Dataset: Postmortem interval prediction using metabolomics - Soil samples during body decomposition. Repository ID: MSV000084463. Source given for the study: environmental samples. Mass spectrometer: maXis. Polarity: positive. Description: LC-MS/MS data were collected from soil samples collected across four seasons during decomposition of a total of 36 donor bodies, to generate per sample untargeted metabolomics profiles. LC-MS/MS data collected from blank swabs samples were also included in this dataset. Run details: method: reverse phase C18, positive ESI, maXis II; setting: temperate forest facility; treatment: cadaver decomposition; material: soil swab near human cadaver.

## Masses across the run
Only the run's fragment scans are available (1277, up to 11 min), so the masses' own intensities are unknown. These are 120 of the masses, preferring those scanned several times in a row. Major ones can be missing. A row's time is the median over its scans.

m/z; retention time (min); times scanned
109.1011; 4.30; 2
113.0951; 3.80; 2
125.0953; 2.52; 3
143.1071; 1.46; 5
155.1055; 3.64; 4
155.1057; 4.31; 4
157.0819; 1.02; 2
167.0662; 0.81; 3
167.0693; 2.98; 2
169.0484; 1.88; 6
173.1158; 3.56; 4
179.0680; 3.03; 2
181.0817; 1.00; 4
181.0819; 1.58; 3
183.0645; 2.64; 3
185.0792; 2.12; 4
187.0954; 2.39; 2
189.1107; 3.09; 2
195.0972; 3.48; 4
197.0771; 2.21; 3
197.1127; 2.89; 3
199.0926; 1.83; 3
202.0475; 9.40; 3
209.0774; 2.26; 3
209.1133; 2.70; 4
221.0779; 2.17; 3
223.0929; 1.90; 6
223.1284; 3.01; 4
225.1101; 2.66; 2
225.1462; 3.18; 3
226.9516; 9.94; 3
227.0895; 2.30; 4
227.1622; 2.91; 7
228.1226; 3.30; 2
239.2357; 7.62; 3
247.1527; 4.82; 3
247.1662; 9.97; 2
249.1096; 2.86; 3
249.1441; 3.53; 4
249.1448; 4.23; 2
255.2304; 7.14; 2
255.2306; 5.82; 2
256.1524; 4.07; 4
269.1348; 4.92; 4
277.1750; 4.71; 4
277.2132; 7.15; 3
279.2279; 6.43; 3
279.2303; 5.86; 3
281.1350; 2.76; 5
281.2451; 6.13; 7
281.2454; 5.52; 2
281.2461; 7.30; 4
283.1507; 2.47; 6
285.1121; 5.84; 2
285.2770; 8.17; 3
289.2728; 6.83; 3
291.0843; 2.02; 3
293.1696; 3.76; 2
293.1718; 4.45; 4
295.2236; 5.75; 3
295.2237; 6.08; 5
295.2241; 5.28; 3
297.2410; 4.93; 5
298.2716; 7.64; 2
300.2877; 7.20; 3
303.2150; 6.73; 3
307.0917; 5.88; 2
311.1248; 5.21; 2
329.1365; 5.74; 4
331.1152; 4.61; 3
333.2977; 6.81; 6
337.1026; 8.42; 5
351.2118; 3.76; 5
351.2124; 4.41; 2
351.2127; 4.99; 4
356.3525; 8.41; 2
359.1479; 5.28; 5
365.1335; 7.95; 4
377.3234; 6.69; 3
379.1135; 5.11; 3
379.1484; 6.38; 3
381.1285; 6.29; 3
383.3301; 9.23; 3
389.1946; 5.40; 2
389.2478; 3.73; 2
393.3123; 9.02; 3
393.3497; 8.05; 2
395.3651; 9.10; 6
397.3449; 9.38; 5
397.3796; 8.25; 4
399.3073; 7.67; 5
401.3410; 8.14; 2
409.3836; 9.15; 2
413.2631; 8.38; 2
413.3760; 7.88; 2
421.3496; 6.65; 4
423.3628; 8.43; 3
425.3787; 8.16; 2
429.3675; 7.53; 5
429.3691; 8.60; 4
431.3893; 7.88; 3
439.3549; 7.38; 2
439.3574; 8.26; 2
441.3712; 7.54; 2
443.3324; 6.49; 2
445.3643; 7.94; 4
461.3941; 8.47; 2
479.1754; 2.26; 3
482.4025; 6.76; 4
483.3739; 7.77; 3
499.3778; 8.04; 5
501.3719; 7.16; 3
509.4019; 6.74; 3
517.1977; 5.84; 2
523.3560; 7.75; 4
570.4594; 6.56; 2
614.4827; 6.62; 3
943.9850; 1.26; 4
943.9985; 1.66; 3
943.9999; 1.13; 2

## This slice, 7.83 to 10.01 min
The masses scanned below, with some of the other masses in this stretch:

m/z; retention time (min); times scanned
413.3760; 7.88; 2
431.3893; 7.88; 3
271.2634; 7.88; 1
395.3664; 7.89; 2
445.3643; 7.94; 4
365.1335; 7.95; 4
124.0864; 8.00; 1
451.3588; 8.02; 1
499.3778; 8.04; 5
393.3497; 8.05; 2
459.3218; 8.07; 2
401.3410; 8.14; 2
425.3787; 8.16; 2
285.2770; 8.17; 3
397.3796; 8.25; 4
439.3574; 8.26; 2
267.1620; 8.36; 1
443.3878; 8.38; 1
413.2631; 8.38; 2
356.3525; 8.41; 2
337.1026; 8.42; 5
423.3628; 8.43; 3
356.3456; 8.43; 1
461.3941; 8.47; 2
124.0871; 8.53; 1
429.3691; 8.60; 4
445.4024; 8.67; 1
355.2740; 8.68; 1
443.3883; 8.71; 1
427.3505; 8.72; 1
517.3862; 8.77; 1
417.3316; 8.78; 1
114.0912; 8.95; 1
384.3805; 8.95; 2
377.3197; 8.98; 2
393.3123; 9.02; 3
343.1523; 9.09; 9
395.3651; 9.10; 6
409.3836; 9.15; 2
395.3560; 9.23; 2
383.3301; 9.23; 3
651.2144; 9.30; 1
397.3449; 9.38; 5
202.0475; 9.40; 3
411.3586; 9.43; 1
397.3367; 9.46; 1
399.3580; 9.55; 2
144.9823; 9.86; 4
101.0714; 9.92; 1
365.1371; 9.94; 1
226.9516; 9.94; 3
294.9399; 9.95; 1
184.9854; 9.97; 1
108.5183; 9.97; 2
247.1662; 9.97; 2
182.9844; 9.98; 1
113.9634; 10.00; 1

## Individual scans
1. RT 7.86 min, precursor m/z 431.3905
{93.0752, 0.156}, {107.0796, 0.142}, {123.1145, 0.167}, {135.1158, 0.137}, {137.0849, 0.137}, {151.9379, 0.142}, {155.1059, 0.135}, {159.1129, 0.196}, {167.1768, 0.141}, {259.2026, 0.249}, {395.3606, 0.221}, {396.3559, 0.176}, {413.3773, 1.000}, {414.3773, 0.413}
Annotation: Ion formula probably C29H51O2+. A better scan would help confirm this. Much of the strong signal is not assigned to this ion.

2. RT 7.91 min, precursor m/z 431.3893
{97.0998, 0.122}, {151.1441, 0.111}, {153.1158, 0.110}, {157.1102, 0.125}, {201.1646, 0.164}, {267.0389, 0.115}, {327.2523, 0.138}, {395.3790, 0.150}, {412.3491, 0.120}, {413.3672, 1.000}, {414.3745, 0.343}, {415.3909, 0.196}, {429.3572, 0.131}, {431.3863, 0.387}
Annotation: Ion formula probably C29H51O2+. A better scan would help confirm this. Much of the strong signal is not assigned to this ion.

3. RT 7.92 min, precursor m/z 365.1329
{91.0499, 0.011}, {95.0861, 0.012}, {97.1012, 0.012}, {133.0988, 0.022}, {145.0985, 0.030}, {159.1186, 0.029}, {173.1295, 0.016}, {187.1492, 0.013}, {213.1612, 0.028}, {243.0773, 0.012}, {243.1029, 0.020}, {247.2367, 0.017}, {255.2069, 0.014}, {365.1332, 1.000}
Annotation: Composition C20H22NaO5+; not identified further. This ion alone may not settle the call.

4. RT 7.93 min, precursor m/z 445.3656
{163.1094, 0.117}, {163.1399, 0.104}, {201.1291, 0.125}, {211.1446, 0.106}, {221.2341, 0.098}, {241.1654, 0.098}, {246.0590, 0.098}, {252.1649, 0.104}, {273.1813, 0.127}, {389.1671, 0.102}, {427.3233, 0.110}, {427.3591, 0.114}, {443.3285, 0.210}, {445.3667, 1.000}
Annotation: Ion formula probably C29H49O3+. A better scan would help confirm this.

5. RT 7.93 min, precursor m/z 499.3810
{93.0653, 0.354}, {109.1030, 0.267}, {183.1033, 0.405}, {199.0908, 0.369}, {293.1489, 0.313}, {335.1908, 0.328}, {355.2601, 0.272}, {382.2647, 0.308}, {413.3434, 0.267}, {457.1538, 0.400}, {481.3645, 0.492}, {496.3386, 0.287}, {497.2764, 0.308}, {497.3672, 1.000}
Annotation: Small ions: 109.1030 C8H13+.

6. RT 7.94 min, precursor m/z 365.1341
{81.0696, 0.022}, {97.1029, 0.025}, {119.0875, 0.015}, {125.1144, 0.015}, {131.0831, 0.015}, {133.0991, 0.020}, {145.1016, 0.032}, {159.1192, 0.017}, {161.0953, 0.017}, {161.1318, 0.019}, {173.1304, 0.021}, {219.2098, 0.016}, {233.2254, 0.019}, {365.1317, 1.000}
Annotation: Composition C20H22NaO5+; not identified further. This ion alone may not settle the call.

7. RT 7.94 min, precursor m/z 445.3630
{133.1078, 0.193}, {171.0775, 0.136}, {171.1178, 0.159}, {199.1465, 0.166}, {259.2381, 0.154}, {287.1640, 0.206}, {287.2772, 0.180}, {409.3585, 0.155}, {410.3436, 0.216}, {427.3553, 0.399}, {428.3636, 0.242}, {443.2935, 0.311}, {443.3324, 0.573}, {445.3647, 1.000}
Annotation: Ion formula probably C29H49O3+. A better scan would help confirm this.

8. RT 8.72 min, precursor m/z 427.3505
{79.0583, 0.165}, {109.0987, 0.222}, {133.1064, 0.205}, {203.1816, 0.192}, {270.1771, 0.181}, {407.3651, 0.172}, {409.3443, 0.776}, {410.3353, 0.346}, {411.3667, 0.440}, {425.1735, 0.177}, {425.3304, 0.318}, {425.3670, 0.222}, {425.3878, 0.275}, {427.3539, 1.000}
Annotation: Ion formula probably C29H47O2+. A better scan would help confirm this. Much of the strong signal is not assigned to this ion.

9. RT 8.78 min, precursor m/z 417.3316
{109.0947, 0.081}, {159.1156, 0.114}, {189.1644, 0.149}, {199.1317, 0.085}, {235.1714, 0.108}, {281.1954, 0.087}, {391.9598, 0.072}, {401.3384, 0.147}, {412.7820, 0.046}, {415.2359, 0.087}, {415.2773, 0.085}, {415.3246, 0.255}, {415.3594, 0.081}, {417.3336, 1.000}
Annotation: Formula candidates: C27H45O3+ 0.20.

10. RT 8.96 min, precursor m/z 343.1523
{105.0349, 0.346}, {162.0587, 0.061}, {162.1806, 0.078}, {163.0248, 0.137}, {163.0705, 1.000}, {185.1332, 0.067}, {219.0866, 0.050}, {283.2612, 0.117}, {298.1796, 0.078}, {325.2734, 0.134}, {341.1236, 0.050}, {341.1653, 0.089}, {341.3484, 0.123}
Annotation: [M+H]+ of C20H22O5; best candidate, uncertain: Di(propylene glycol) dibenzoate, CC(COCC(C)OC(=O)c1ccccc1)OC(=O)c1ccccc1. Much of the strong signal is not assigned to this ion.

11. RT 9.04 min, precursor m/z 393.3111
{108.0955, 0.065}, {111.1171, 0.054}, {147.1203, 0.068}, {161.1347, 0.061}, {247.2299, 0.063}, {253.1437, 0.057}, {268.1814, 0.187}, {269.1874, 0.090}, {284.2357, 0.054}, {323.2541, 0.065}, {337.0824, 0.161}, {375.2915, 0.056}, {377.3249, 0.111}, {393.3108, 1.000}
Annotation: Ion formula probably C28H41O+. A better scan would help confirm this.

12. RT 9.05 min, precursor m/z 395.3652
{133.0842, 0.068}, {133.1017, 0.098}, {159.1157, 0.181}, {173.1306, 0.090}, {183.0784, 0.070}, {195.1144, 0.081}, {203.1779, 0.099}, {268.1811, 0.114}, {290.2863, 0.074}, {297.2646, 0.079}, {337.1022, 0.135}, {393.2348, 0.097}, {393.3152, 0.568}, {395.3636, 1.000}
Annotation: Ion formula probably C29H47+. A better scan would help confirm this.

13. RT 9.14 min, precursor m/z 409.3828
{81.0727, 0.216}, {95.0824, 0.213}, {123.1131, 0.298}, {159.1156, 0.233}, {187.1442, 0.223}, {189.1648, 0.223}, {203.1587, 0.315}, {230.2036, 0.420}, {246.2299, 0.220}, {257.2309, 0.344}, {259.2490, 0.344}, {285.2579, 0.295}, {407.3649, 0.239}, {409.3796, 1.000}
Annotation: Ion formula probably C30H49+. This ion alone may not settle the call. Much of the strong signal is not assigned to this ion.

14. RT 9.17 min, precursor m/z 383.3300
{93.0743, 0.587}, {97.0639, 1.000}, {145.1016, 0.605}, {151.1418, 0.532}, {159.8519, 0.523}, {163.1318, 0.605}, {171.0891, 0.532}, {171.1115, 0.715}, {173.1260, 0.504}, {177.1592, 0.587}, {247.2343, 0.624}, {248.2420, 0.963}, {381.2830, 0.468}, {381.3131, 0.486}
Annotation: Small ions: 163.1318 C8H19O3+, 145.1016 C11H13+.

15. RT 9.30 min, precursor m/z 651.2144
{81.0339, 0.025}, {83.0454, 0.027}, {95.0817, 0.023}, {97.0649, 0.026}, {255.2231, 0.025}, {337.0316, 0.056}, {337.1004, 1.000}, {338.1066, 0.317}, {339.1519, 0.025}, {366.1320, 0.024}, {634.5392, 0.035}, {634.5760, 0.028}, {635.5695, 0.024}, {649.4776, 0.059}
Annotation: Ion formula probably C36H36NaO10+. Confidence 0.62.

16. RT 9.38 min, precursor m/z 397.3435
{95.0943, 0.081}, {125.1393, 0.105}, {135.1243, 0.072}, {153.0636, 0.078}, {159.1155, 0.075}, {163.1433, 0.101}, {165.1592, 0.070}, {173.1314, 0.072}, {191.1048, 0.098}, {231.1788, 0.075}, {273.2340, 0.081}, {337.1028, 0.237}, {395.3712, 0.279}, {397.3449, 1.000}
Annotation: Ion formula probably C28H45O+. A better scan would help confirm this.

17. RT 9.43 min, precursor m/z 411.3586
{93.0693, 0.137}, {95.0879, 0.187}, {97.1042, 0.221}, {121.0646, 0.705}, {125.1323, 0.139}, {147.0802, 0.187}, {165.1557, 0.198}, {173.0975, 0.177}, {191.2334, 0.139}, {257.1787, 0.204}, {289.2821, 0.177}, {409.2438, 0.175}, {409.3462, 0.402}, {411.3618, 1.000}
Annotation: Ion formula probably C29H47O+. A better scan would help confirm this. Much of the strong signal is not assigned to this ion.

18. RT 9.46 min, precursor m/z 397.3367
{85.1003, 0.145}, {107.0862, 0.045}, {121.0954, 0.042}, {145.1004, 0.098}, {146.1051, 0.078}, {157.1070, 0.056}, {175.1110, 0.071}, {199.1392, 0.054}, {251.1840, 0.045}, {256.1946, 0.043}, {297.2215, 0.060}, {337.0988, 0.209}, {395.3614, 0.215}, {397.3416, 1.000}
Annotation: Small ions: 121.0954 C4H13N2O2+, 107.0862 C8H11+, 85.1003 C6H13+.

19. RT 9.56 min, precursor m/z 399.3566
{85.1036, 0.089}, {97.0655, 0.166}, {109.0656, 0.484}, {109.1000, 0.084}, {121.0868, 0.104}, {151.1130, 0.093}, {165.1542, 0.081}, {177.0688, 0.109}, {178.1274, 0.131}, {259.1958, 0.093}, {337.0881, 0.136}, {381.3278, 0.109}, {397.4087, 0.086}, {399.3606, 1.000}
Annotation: Ion formula probably C28H47O+. The call may need more than this one scan.

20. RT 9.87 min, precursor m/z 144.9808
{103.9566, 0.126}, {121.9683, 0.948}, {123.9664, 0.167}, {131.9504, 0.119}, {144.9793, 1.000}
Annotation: Reads as inorganic or metal-containing ion. Confidence 0.80.

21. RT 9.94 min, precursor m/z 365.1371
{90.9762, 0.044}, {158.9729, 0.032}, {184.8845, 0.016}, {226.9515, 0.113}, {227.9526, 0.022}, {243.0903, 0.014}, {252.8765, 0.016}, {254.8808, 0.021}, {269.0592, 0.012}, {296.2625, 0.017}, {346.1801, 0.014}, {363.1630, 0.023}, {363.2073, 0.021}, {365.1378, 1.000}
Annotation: Ion formula probably C20H22NaO5+. This ion alone may not settle the call.

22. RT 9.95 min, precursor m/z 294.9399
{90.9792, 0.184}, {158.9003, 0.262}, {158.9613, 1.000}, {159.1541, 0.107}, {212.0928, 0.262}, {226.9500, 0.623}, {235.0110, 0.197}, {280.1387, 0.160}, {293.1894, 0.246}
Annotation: Reads as salt cluster ion. A better scan would help confirm this. Confidence 0.93.

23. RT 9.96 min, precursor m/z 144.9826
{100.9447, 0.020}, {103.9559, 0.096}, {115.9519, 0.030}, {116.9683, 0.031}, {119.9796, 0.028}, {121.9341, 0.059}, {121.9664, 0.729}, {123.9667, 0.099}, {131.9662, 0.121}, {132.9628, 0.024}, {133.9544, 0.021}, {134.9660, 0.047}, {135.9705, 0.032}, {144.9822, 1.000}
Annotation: Reads as inorganic or metal-containing ion. Confidence 0.80.

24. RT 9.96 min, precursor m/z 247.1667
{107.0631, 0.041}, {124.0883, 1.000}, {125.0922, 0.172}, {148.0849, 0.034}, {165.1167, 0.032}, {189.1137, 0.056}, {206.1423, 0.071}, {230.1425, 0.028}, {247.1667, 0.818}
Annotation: Ion formula probably C12H19N6+. A better scan would help confirm this. Confidence 0.80.
Assigned peaks:
  247.1667: C12H19N6+ (precursor)
  206.1423: C10H16N5+ loss of C2H3N
  189.1137: C10H13N4+ loss of C2H6N2
  124.0883: C6H10N3+

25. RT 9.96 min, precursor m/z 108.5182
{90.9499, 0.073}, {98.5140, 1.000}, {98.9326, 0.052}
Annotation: Reads as inorganic or metal-containing ion. A better scan would help confirm this. Confidence 0.78.

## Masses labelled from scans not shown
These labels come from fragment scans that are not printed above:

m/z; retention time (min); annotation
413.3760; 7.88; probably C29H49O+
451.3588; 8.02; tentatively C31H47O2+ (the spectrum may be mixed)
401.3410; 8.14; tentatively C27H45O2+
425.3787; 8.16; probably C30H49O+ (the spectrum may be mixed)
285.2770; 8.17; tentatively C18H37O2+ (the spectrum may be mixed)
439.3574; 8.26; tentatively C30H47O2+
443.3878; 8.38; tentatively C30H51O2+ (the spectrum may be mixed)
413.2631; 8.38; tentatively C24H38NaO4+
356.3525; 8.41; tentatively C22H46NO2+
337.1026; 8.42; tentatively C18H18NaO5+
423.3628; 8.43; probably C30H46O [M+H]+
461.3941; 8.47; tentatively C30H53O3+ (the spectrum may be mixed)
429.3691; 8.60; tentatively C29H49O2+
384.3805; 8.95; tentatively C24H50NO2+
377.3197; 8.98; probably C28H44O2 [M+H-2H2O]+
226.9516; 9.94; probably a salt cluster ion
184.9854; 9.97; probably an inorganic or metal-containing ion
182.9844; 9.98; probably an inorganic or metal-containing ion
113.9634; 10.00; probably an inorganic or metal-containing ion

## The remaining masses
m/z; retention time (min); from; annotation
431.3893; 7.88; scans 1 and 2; tentatively C29H51O2+ (the spectrum may be mixed)
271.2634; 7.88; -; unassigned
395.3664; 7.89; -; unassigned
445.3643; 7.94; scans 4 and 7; tentatively C29H49O3+
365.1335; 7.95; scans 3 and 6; probably C20H22NaO5+
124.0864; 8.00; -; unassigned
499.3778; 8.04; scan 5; unassigned
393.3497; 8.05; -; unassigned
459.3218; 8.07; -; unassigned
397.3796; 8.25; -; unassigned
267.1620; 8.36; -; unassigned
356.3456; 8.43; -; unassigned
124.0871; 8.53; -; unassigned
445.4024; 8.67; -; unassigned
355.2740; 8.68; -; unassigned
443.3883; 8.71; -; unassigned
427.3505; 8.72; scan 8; tentatively C29H47O2+ (the spectrum may be mixed)
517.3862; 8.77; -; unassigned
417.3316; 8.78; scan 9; unassigned
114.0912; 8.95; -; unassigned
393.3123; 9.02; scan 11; tentatively C28H41O+
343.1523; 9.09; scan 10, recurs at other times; tentatively Di(propylene glycol) dibenzoate, C20H22O5 [M+H]+ (the spectrum may be mixed), usually a lab contaminant (perhaps background, or a peak's tail)
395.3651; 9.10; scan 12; tentatively C29H47+
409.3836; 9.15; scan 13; tentatively C30H49+ (the spectrum may be mixed)
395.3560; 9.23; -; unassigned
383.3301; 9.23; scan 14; unassigned
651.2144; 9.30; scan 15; tentatively C36H36NaO10+
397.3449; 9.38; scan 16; tentatively C28H45O+
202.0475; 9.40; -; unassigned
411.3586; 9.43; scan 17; tentatively C29H47O+ (the spectrum may be mixed)
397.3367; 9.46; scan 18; unassigned
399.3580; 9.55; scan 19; tentatively C28H47O+
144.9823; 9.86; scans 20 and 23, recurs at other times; probably an inorganic or metal-containing ion (perhaps background, or a peak's tail)
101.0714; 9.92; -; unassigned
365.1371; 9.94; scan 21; tentatively C20H22NaO5+
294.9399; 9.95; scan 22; probably a salt cluster ion
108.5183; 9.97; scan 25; probably an inorganic or metal-containing ion
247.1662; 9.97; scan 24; tentatively C12H19N6+